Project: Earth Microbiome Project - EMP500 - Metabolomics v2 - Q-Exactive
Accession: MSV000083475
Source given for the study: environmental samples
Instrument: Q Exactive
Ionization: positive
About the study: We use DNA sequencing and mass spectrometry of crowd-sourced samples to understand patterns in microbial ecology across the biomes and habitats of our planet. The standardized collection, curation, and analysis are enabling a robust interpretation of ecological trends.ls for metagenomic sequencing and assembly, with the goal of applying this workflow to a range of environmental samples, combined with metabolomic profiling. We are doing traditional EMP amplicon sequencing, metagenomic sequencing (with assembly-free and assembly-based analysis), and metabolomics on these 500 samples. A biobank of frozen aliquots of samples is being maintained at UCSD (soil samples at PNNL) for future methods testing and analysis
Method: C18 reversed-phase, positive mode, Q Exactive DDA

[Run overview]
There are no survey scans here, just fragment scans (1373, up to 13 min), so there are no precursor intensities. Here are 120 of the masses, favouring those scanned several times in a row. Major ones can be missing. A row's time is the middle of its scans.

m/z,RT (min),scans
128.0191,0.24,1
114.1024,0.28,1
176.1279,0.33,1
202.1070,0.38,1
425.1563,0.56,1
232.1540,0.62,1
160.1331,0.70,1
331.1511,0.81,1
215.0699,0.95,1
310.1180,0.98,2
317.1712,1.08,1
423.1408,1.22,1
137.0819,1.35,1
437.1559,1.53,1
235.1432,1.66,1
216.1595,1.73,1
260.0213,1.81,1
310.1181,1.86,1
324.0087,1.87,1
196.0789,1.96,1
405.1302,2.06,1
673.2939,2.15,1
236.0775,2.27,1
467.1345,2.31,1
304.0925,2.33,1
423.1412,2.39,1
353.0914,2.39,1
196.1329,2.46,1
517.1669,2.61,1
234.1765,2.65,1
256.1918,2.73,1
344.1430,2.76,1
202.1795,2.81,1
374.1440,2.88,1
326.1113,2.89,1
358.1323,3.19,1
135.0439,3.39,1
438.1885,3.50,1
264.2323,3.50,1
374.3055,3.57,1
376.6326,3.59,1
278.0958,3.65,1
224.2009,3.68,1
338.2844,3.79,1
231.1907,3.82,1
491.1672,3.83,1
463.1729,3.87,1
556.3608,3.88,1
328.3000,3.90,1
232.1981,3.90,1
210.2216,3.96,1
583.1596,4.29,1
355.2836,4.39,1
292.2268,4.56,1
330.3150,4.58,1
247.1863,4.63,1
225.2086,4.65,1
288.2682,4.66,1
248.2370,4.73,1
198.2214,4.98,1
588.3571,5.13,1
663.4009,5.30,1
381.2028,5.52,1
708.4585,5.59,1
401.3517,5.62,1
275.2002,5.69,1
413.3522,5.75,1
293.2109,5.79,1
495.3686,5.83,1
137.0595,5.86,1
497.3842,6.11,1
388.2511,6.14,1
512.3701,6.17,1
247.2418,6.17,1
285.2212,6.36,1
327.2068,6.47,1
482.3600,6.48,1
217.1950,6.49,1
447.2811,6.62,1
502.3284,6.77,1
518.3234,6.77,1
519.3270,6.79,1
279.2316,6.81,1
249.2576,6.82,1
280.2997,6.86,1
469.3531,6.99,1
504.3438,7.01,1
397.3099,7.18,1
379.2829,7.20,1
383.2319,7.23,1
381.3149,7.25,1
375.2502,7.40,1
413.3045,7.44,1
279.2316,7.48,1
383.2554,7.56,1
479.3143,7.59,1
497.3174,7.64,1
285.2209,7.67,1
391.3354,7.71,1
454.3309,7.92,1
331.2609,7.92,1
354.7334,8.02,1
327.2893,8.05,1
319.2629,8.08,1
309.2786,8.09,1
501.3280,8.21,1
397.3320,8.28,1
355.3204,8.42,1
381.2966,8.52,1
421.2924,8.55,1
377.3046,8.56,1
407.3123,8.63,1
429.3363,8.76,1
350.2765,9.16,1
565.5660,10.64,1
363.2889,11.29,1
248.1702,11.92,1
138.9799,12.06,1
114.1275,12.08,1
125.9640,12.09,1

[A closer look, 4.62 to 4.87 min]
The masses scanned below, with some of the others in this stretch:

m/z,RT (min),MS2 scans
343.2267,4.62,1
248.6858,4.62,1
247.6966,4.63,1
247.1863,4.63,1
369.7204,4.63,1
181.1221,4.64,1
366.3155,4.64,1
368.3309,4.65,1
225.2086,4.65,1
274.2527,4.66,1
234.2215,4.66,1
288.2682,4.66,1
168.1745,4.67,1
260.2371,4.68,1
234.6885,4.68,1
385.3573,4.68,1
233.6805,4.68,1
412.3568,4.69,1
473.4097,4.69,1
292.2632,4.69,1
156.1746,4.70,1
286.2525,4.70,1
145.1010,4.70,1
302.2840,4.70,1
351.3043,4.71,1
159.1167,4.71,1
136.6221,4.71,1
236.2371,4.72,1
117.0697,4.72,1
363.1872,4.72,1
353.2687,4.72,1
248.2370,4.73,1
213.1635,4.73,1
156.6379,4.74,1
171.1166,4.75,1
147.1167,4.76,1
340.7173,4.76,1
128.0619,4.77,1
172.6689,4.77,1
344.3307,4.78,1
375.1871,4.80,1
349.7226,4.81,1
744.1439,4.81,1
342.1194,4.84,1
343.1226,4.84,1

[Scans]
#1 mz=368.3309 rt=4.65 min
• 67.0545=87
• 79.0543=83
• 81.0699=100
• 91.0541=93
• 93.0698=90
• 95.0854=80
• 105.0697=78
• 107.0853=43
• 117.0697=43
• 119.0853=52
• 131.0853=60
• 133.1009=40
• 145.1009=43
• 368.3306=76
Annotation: Best ion formula, uncertain: C26H42N+.
Assigned peaks: m/z 67.0545 C5H7+; m/z 79.0543 C6H7+; m/z 81.0699 C6H9+; m/z 91.0541 C7H7+; m/z 93.0698 C7H9+; m/z 95.0854 C7H11+; m/z 105.0697 C8H9+; m/z 107.0853 C8H11+; m/z 117.0697 C9H9+; m/z 119.0853 C9H11+; m/z 131.0853 C10H11+; m/z 133.1009 C10H13+; m/z 145.1009 C11H13+; m/z 368.3306 C26H42N+ precursor

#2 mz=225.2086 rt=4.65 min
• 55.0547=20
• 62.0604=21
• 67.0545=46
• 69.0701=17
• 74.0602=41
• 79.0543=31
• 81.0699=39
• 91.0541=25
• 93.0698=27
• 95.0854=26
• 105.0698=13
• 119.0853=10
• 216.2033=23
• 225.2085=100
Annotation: No confident match or formula.

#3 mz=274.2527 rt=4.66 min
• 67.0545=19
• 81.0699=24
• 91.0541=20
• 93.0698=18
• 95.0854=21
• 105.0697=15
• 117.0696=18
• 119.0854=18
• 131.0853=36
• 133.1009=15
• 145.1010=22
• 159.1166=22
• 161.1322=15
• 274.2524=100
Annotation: Ion formula C19H32N+; adduct and structure open.
Assigned peaks: m/z 67.0545 C5H7+; m/z 81.0699 C6H9+ (loss of C13H23N); m/z 91.0541 C7H7+ (loss of C12H25N); m/z 93.0698 C7H9+ (loss of C12H23N); m/z 95.0854 C7H11+ (loss of C12H21N); m/z 105.0697 C8H9+ (loss of C11H23N); m/z 117.0696 C9H9+ (loss of C10H23N); m/z 119.0854 C9H11+ (loss of C10H21N); m/z 131.0853 C10H11+ (loss of C9H21N); m/z 133.1009 C10H13+ (loss of C9H19N); m/z 145.1010 C11H13+ (loss of C8H19N); m/z 159.1166 C12H15+ (loss of C7H17N); m/z 161.1322 C12H17+ (loss of C7H15N); m/z 274.2524 C19H32N+ precursor

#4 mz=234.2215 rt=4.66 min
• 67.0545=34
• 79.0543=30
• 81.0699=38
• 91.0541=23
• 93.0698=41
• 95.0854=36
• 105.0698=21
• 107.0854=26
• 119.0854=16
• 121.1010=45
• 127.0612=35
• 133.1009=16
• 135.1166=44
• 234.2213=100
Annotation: Ion formula C16H28N+; adduct and structure open.
Assigned peaks: m/z 67.0545 C5H7+ (loss of C11H21N); m/z 79.0543 C6H7+ (loss of C10H21N); m/z 81.0699 C6H9+ (loss of C10H19N); m/z 91.0541 C7H7+ (loss of C9H21N); m/z 93.0698 C7H9+ (loss of C9H19N); m/z 95.0854 C7H11+ (loss of C9H17N); m/z 105.0698 C8H9+ (loss of C8H19N); m/z 107.0854 C8H11+ (loss of C8H17N); m/z 119.0854 C9H11+ (loss of C7H17N); m/z 133.1009 C10H13+ (loss of C6H15N); m/z 135.1166 C10H15+ (loss of C6H13N); m/z 234.2213 C16H28N+ precursor

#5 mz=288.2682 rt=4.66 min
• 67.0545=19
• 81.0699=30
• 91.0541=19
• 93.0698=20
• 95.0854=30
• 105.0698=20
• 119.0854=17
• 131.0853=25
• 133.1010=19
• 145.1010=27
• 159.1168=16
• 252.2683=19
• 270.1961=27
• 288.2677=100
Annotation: Ion formula C20H34N+; adduct and structure open.
Candidates for C20H33N [M+H]+, with the chance of each: icosa-5,8,11,14,17-pentaen-1-amine, CCC=CCC=CCC=CCC=CCC=CCCCCN (0.30); other (0.70)
Assigned peaks: m/z 67.0545 C5H7+; m/z 81.0699 C6H9+; m/z 91.0541 C7H7+ (loss of C13H27N); m/z 93.0698 C7H9+ (loss of C13H25N); m/z 95.0854 C7H11+ (loss of C13H23N); m/z 105.0698 C8H9+ (loss of C12H25N); m/z 119.0854 C9H11+ (loss of C11H23N); m/z 131.0853 C10H11+ (loss of C10H23N); m/z 133.1010 C10H13+ (loss of C10H21N); m/z 145.1010 C11H13+ (loss of C9H21N); m/z 159.1168 C12H15+ (loss of C8H19N); m/z 288.2677 C20H34N+ precursor

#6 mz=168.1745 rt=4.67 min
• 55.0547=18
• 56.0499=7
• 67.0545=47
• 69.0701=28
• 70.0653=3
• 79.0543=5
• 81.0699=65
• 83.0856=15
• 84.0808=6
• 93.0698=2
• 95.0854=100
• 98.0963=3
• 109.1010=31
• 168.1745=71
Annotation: Ion formula C11H22N+; adduct and structure open.
Assigned peaks: m/z 55.0547 C4H7+ (loss of C7H15N); m/z 56.0499 C3H6N+ (loss of C8H16); m/z 67.0545 C5H7+ (loss of C6H15N); m/z 69.0701 C5H9+ (loss of C6H13N); m/z 79.0543 C6H7+; m/z 81.0699 C6H9+ (loss of C5H13N); m/z 83.0856 C6H11+ (loss of C5H11N); m/z 84.0808 C5H10N+ (loss of C6H12); m/z 95.0854 C7H11+ (loss of C4H11N); m/z 109.1010 C8H13+ (loss of C3H9N); m/z 168.1745 C11H22N+ precursor

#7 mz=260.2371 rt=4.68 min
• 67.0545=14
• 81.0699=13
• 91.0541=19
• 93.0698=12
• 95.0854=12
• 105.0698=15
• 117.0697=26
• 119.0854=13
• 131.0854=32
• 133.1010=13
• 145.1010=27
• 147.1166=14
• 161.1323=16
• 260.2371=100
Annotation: Ion formula C18H30N+; adduct and structure open.
Assigned peaks: m/z 67.0545 C5H7+ (loss of C13H23N); m/z 81.0699 C6H9+ (loss of C12H21N); m/z 91.0541 C7H7+ (loss of C11H23N); m/z 93.0698 C7H9+ (loss of C11H21N); m/z 95.0854 C7H11+ (loss of C11H19N); m/z 105.0698 C8H9+ (loss of C10H21N); m/z 117.0697 C9H9+ (loss of C9H21N); m/z 119.0854 C9H11+ (loss of C9H19N); m/z 131.0854 C10H11+ (loss of C8H19N); m/z 133.1010 C10H13+ (loss of C8H17N); m/z 145.1010 C11H13+ (loss of C7H17N); m/z 147.1166 C11H15+ (loss of C7H15N); m/z 161.1323 C12H17+ (loss of C6H13N); m/z 260.2371 C18H30N+ precursor

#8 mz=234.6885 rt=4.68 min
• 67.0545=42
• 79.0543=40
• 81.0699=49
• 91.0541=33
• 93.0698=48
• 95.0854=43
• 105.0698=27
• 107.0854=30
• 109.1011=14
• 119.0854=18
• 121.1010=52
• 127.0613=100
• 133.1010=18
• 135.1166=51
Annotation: No annotation.

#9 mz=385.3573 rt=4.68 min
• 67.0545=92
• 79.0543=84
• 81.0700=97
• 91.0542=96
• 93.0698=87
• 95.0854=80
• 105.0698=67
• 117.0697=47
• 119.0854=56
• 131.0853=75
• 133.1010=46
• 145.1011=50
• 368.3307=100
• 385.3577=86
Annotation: C26H45N2+; most likely C26H44N2 as [M+H]+. No structure assigned.
Assigned peaks: m/z 67.0545 C5H7+; m/z 79.0543 C6H7+; m/z 81.0700 C6H9+; m/z 91.0542 C7H7+; m/z 93.0698 C7H9+; m/z 95.0854 C7H11+; m/z 105.0698 C8H9+; m/z 117.0697 C9H9+; m/z 119.0854 C9H11+; m/z 131.0853 C10H11+; m/z 133.1010 C10H13+; m/z 145.1011 C11H13+; m/z 368.3307 C26H42N+ (loss of NH3); m/z 385.3577 C26H45N2+ precursor

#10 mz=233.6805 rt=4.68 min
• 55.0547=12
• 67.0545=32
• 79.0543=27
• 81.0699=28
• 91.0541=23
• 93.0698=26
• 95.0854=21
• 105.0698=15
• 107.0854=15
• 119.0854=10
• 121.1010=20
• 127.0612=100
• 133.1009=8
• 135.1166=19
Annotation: Unassigned.

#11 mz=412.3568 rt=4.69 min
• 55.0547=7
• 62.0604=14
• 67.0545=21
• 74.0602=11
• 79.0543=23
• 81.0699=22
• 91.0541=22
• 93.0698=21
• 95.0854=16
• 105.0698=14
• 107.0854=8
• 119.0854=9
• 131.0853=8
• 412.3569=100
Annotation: Best ion formula, uncertain: C28H46NO+.
Assigned peaks: m/z 55.0547 C4H7+; m/z 62.0604 C2H8NO+; m/z 67.0545 C5H7+; m/z 74.0602 C3H8NO+; m/z 79.0543 C6H7+; m/z 81.0699 C6H9+; m/z 91.0541 C7H7+; m/z 93.0698 C7H9+; m/z 95.0854 C7H11+; m/z 105.0698 C8H9+; m/z 107.0854 C8H11+; m/z 119.0854 C9H11+; m/z 131.0853 C10H11+; m/z 412.3569 C28H46NO+ precursor

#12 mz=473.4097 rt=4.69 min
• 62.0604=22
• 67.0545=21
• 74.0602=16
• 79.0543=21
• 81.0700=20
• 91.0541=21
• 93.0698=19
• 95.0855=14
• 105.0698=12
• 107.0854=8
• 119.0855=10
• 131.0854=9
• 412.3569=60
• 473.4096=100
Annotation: C30H53N2O2+; most likely C30H52N2O2 as [M+H]+. No structure assigned.
Assigned peaks: m/z 62.0604 C2H8NO+; m/z 67.0545 C5H7+; m/z 74.0602 C3H8NO+; m/z 79.0543 C6H7+; m/z 81.0700 C6H9+; m/z 91.0541 C7H7+; m/z 93.0698 C7H9+; m/z 95.0855 C7H11+; m/z 105.0698 C8H9+; m/z 107.0854 C8H11+; m/z 119.0855 C9H11+; m/z 131.0854 C10H11+; m/z 412.3569 C28H46NO+ (loss of C2H7NO); m/z 473.4096 C30H53N2O2+ precursor

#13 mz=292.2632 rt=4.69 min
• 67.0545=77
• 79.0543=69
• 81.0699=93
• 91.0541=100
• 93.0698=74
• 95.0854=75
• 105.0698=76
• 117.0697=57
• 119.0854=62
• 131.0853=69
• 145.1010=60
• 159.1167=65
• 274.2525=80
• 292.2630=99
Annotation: Ion formula C19H34NO+; adduct and structure open.
Assigned peaks: m/z 67.0545 C5H7+; m/z 79.0543 C6H7+; m/z 81.0699 C6H9+; m/z 91.0541 C7H7+; m/z 93.0698 C7H9+ (loss of C12H25NO); m/z 95.0854 C7H11+ (loss of C12H23NO); m/z 105.0698 C8H9+ (loss of C11H25NO); m/z 117.0697 C9H9+; m/z 119.0854 C9H11+ (loss of C10H23NO); m/z 131.0853 C10H11+; m/z 145.1010 C11H13+; m/z 159.1167 C12H15+; m/z 274.2525 C19H32N+ (loss of H2O); m/z 292.2630 C19H34NO+ precursor

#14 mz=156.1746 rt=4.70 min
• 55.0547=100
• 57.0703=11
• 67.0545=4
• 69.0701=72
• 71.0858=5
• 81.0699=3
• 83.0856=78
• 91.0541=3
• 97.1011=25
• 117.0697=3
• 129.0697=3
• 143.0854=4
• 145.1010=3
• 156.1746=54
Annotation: Ion formula C10H22N+; adduct and structure open. Likely class: Organonitrogen compounds.
Assigned peaks: m/z 55.0547 C4H7+ (loss of C6H15N); m/z 57.0703 C4H9+ (loss of C6H13N); m/z 67.0545 C5H7+; m/z 69.0701 C5H9+ (loss of C5H13N); m/z 71.0858 C5H11+ (loss of C5H11N); m/z 83.0856 C6H11+ (loss of C4H11N); m/z 97.1011 C7H13+ (loss of C3H9N); m/z 156.1746 C10H22N+ precursor

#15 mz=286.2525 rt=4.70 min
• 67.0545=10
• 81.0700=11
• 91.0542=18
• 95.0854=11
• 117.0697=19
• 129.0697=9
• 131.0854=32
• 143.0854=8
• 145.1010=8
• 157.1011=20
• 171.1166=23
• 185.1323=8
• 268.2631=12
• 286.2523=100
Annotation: Ion formula C20H32N+; adduct and structure open.
Assigned peaks: m/z 67.0545 C5H7+; m/z 81.0700 C6H9+; m/z 91.0542 C7H7+ (loss of C13H25N); m/z 95.0854 C7H11+ (loss of C13H21N); m/z 117.0697 C9H9+ (loss of C11H23N); m/z 129.0697 C10H9+ (loss of C10H23N); m/z 131.0854 C10H11+ (loss of C10H21N); m/z 143.0854 C11H11+ (loss of C9H21N); m/z 145.1010 C11H13+ (loss of C9H19N); m/z 157.1011 C12H13+ (loss of C8H19N); m/z 171.1166 C13H15+ (loss of C7H17N); m/z 185.1323 C14H17+ (loss of C6H15N); m/z 286.2523 C20H32N+ precursor

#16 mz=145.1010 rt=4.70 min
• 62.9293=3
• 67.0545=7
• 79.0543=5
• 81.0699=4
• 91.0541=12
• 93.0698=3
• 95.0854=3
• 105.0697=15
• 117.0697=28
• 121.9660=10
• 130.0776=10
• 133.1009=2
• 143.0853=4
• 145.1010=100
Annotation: Ion formula C11H13+; adduct and structure open.
Assigned peaks: m/z 67.0545 C5H7+ (loss of C6H6); m/z 79.0543 C6H7+ (loss of C5H6); m/z 81.0699 C6H9+ (loss of C5H4); m/z 91.0541 C7H7+ (loss of C4H6); m/z 93.0698 C7H9+ (loss of C4H4); m/z 95.0854 C7H11+ (loss of C4H2); m/z 105.0697 C8H9+ (loss of C3H4); m/z 117.0697 C9H9+ (loss of C2H4); m/z 130.0776 C10H10+•; m/z 145.1010 C11H13+ precursor

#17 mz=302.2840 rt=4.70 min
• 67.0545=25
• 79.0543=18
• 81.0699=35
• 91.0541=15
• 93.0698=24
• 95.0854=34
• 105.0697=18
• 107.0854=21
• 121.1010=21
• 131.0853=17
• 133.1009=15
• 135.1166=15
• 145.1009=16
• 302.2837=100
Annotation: Ion formula C21H36N+; adduct and structure open.
Assigned peaks: m/z 67.0545 C5H7+; m/z 79.0543 C6H7+; m/z 81.0699 C6H9+; m/z 91.0541 C7H7+; m/z 93.0698 C7H9+; m/z 95.0854 C7H11+; m/z 105.0697 C8H9+ (loss of C13H27N); m/z 107.0854 C8H11+ (loss of C13H25N); m/z 131.0853 C10H11+ (loss of C11H25N); m/z 133.1009 C10H13+ (loss of C11H23N); m/z 135.1166 C10H15+ (loss of C11H21N); m/z 145.1009 C11H13+ (loss of C10H23N); m/z 302.2837 C21H36N+ precursor

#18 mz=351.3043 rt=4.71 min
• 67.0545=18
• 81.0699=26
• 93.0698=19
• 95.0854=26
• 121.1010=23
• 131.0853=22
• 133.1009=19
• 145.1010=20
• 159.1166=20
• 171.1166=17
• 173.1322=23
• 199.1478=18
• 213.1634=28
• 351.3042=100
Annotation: Best ion formula, uncertain: C26H39+.
Assigned peaks: m/z 67.0545 C5H7+; m/z 81.0699 C6H9+; m/z 93.0698 C7H9+; m/z 95.0854 C7H11+; m/z 131.0853 C10H11+; m/z 133.1009 C10H13+; m/z 145.1010 C11H13+; m/z 159.1166 C12H15+ (loss of C14H24); m/z 171.1166 C13H15+ (loss of C13H24); m/z 173.1322 C13H17+ (loss of C13H22); m/z 199.1478 C15H19+ (loss of C11H20); m/z 213.1634 C16H21+ (loss of C10H18); m/z 351.3042 C26H39+ precursor

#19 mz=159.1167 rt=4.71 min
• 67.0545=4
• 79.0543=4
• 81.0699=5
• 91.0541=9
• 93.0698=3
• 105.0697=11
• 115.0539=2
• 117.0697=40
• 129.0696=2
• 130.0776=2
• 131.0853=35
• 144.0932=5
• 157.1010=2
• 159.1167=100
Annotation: Ion formula C12H15+; adduct and structure open.
Assigned peaks: m/z 67.0545 C5H7+ (loss of C7H8); m/z 79.0543 C6H7+ (loss of C6H8); m/z 81.0699 C6H9+ (loss of C6H6); m/z 91.0541 C7H7+ (loss of C5H8); m/z 93.0698 C7H9+ (loss of C5H6); m/z 105.0697 C8H9+ (loss of C4H6); m/z 117.0697 C9H9+ (loss of C3H6); m/z 129.0696 C10H9+ (loss of C2H6); m/z 131.0853 C10H11+ (loss of C2H4); m/z 144.0932 C11H12+•; m/z 159.1167 C12H15+ precursor

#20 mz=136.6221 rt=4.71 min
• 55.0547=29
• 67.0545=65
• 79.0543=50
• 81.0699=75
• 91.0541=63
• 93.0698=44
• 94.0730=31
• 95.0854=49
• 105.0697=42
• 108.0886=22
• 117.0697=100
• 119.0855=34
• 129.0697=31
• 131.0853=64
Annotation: Unknown.

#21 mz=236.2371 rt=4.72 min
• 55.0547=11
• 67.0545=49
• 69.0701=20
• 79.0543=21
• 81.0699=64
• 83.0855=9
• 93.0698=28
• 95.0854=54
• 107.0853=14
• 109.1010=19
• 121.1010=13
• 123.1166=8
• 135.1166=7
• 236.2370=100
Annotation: Ion formula C16H30N+; adduct and structure open.
Assigned peaks: m/z 55.0547 C4H7+ (loss of C12H23N); m/z 67.0545 C5H7+ (loss of C11H23N); m/z 69.0701 C5H9+ (loss of C11H21N); m/z 79.0543 C6H7+ (loss of C10H23N); m/z 81.0699 C6H9+ (loss of C10H21N); m/z 83.0855 C6H11+ (loss of C10H19N); m/z 93.0698 C7H9+ (loss of C9H21N); m/z 95.0854 C7H11+ (loss of C9H19N); m/z 107.0853 C8H11+ (loss of C8H19N); m/z 109.1010 C8H13+ (loss of C8H17N); m/z 123.1166 C9H15+ (loss of C7H15N); m/z 135.1166 C10H15+ (loss of C6H15N); m/z 236.2370 C16H30N+ precursor

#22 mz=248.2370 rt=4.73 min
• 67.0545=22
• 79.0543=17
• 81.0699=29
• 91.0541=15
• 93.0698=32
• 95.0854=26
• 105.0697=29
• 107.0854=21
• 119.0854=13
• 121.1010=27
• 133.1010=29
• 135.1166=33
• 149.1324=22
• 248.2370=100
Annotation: Ion formula C17H30N+; adduct and structure open.
Assigned peaks: m/z 67.0545 C5H7+ (loss of C12H23N); m/z 79.0543 C6H7+ (loss of C11H23N); m/z 81.0699 C6H9+ (loss of C11H21N); m/z 91.0541 C7H7+ (loss of C10H23N); m/z 93.0698 C7H9+ (loss of C10H21N); m/z 95.0854 C7H11+ (loss of C10H19N); m/z 105.0697 C8H9+ (loss of C9H21N); m/z 107.0854 C8H11+ (loss of C9H19N); m/z 119.0854 C9H11+ (loss of C8H19N); m/z 133.1010 C10H13+ (loss of C7H17N); m/z 135.1166 C10H15+ (loss of C7H15N); m/z 149.1324 C11H17+ (loss of C6H13N); m/z 248.2370 C17H30N+ precursor

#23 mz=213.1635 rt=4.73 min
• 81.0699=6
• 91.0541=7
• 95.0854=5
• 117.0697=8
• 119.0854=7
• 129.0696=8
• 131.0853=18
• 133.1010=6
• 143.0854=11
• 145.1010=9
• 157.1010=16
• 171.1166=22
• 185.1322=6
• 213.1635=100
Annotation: Ion formula C16H21+; adduct and structure open.
Assigned peaks: m/z 81.0699 C6H9+ (loss of C10H12); m/z 91.0541 C7H7+ (loss of C9H14); m/z 95.0854 C7H11+ (loss of C9H10); m/z 117.0697 C9H9+ (loss of C7H12); m/z 119.0854 C9H11+ (loss of C7H10); m/z 129.0696 C10H9+ (loss of C6H12); m/z 131.0853 C10H11+ (loss of C6H10); m/z 133.1010 C10H13+ (loss of C6H8); m/z 143.0854 C11H11+ (loss of C5H10); m/z 145.1010 C11H13+ (loss of C5H8); m/z 157.1010 C12H13+ (loss of C4H8); m/z 171.1166 C13H15+ (loss of C3H6); m/z 185.1322 C14H17+ (loss of C2H4); m/z 213.1635 C16H21+ precursor

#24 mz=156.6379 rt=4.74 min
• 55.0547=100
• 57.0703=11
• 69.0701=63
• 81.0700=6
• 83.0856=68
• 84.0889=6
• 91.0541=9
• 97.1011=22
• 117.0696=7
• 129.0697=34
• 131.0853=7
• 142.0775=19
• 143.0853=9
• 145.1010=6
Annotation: No annotation.

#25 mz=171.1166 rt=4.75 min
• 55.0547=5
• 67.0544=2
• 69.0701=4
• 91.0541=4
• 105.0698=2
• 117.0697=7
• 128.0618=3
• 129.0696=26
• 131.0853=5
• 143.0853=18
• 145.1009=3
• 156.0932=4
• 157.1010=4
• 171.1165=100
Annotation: Ion formula C13H15+; adduct and structure open.
Assigned peaks: m/z 55.0547 C4H7+ (loss of C9H8); m/z 67.0544 C5H7+ (loss of C8H8); m/z 69.0701 C5H9+ (loss of C8H6); m/z 91.0541 C7H7+ (loss of C6H8); m/z 105.0698 C8H9+ (loss of C5H6); m/z 117.0697 C9H9+ (loss of C4H6); m/z 128.0618 C10H8+•; m/z 129.0696 C10H9+ (loss of C3H6); m/z 131.0853 C10H11+ (loss of C3H4); m/z 143.0853 C11H11+ (loss of C2H4); m/z 145.1009 C11H13+ (loss of C2H2); m/z 156.0932 C12H12+•; m/z 157.1010 C12H13+ (loss of CH2); m/z 171.1165 C13H15+ precursor

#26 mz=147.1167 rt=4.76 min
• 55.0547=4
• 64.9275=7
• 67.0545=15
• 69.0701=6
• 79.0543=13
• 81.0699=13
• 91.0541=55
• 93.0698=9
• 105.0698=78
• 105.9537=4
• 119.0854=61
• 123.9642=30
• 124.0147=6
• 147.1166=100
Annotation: Ion formula C11H15+; adduct and structure open.
Assigned peaks: m/z 55.0547 C4H7+ (loss of C7H8); m/z 67.0545 C5H7+ (loss of C6H8); m/z 69.0701 C5H9+ (loss of C6H6); m/z 79.0543 C6H7+ (loss of C5H8); m/z 81.0699 C6H9+ (loss of C5H6); m/z 91.0541 C7H7+ (loss of C4H8); m/z 93.0698 C7H9+ (loss of C4H6); m/z 105.0698 C8H9+ (loss of C3H6); m/z 119.0854 C9H11+ (loss of C2H4); m/z 147.1166 C11H15+ precursor

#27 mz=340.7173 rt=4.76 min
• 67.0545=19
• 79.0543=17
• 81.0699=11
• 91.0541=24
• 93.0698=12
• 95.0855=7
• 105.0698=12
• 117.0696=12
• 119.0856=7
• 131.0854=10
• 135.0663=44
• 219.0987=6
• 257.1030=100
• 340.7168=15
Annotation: Fragments with one fitting formula: 135.0663 C6H7N4+, 131.0854 C10H11+, 119.0856 C9H11+, 117.0696 C9H9+, 105.0698 C8H9+, 95.0855 C7H11+, 93.0698 C7H9+, 91.0541 C7H7+, 81.0699 C6H9+, 79.0543 C6H7+, 67.0545 C5H7+.

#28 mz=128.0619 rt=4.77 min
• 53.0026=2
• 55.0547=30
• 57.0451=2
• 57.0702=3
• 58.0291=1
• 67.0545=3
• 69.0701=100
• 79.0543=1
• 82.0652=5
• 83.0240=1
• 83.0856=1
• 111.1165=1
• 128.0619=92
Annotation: Unknown.

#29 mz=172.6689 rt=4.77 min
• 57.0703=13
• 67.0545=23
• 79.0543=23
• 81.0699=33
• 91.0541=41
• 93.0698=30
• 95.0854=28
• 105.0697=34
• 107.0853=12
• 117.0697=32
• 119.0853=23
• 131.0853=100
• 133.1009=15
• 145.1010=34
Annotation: No annotation.

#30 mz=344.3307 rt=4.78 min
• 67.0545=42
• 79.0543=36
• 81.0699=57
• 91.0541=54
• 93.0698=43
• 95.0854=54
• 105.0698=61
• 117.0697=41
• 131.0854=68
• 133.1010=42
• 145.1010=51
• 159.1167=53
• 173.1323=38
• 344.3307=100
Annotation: Ion formula C24H42N+; adduct and structure open.
Assigned peaks: m/z 67.0545 C5H7+; m/z 79.0543 C6H7+; m/z 81.0699 C6H9+; m/z 91.0541 C7H7+; m/z 93.0698 C7H9+; m/z 95.0854 C7H11+; m/z 105.0698 C8H9+; m/z 117.0697 C9H9+; m/z 131.0854 C10H11+; m/z 133.1010 C10H13+; m/z 145.1010 C11H13+ (loss of C13H29N); m/z 159.1167 C12H15+ (loss of C12H27N); m/z 173.1323 C13H17+ (loss of C11H25N); m/z 344.3307 C24H42N+ precursor

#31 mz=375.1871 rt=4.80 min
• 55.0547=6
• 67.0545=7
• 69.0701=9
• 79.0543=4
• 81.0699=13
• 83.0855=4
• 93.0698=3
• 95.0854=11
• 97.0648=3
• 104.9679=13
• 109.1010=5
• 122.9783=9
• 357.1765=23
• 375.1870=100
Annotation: Best ion formula, uncertain: C15H27N4O7+. The call may need more than this one scan.
Assigned peaks: m/z 55.0547 C4H7+; m/z 67.0545 C5H7+; m/z 69.0701 C5H9+; m/z 79.0543 C6H7+; m/z 81.0699 C6H9+; m/z 83.0855 C6H11+; m/z 93.0698 C7H9+; m/z 95.0854 C7H11+; m/z 97.0648 C6H9O+; m/z 109.1010 C8H13+; m/z 357.1765 C15H25N4O6+ (loss of H2O); m/z 375.1870 C15H27N4O7+ precursor

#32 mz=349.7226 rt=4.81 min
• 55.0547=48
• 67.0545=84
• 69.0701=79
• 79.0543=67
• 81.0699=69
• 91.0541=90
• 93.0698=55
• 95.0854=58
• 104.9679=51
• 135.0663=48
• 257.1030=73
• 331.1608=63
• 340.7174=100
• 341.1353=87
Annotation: Fragments with one fitting formula: 135.0663 C6H7N4+, 95.0854 C7H11+, 93.0698 C7H9+, 91.0541 C7H7+, 81.0699 C6H9+, 79.0543 C6H7+, 69.0701 C5H9+, 67.0545 C5H7+.

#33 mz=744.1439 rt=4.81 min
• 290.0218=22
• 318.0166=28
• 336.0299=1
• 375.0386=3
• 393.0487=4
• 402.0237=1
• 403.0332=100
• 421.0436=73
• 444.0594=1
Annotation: Candidate ion formulas, none certain: C24H35NNaO24+ 0.31.

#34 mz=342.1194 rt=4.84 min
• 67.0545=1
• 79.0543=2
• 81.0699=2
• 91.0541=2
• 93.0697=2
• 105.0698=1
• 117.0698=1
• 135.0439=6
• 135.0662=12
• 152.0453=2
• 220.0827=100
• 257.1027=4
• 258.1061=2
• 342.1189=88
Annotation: C16H16N5O4+; most likely C16H15N5O4 as [M+H]+. No structure assigned.
Candidates for C16H15N5O4 [M+H]+, with the chance of each: clathridine A, CN1C(=O)N=C(Nc2nc(Cc3ccc4c(c3)OCO4)cn2C)C1=O (0.45); CNC1=NC(=Nc2nc(Cc3ccc4c(c3)OCO4)cn2C)C(=O)O1 (0.20); other (0.35)
Assigned peaks: m/z 135.0439 C8H7O2+; m/z 135.0662 C6H7N4+; m/z 220.0827 C9H10N5O2+ (loss of C7H6O2); m/z 342.1189 C16H16N5O4+ precursor

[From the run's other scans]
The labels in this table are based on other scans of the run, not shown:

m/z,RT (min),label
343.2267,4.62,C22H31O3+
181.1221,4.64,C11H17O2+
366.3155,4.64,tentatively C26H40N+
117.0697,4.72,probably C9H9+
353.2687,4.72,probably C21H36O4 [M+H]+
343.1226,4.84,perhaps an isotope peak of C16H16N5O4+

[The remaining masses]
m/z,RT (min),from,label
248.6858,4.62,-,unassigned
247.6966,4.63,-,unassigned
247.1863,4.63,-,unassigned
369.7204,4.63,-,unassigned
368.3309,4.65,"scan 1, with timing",probably [M+H-NH3]+ of the molecule that gives 385.3573 (C26H44N2)
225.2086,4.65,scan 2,unassigned
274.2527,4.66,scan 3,C19H32N+
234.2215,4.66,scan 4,C16H28N+
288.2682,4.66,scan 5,C20H34N+
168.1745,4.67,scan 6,C11H22N+
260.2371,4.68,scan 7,C18H30N+
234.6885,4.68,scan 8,unassigned
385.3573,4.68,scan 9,probably C26H44N2 [M+H]+
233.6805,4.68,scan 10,unassigned
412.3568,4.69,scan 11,tentatively C28H46NO+
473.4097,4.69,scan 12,probably C30H52N2O2 [M+H]+
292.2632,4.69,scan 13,C19H34NO+
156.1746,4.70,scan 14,C10H22N+
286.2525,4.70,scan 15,C20H32N+
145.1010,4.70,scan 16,C11H13+
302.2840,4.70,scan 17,C21H36N+
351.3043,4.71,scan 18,tentatively C26H39+
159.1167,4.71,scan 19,C12H15+
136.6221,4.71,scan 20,unassigned
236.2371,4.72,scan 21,C16H30N+
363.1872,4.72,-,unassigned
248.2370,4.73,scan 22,C17H30N+
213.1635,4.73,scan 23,C16H21+
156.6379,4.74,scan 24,unassigned
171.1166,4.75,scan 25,C13H15+
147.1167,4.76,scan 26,C11H15+
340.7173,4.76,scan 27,unassigned
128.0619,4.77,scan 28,unassigned
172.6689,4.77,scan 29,unassigned
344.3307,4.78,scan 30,C24H42N+
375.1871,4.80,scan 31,tentatively C15H27N4O7+
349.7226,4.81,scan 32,unassigned
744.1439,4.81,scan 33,unassigned
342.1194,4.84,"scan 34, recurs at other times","probably C16H15N5O4 [M+H]+ (perhaps background, or a peak's tail)"

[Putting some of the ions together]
- At 4.68 min, 2 masses probably come from one molecule, C26H44N2: 385.3573 [M+H]+ and 368.3309 [M+H-NH3]+.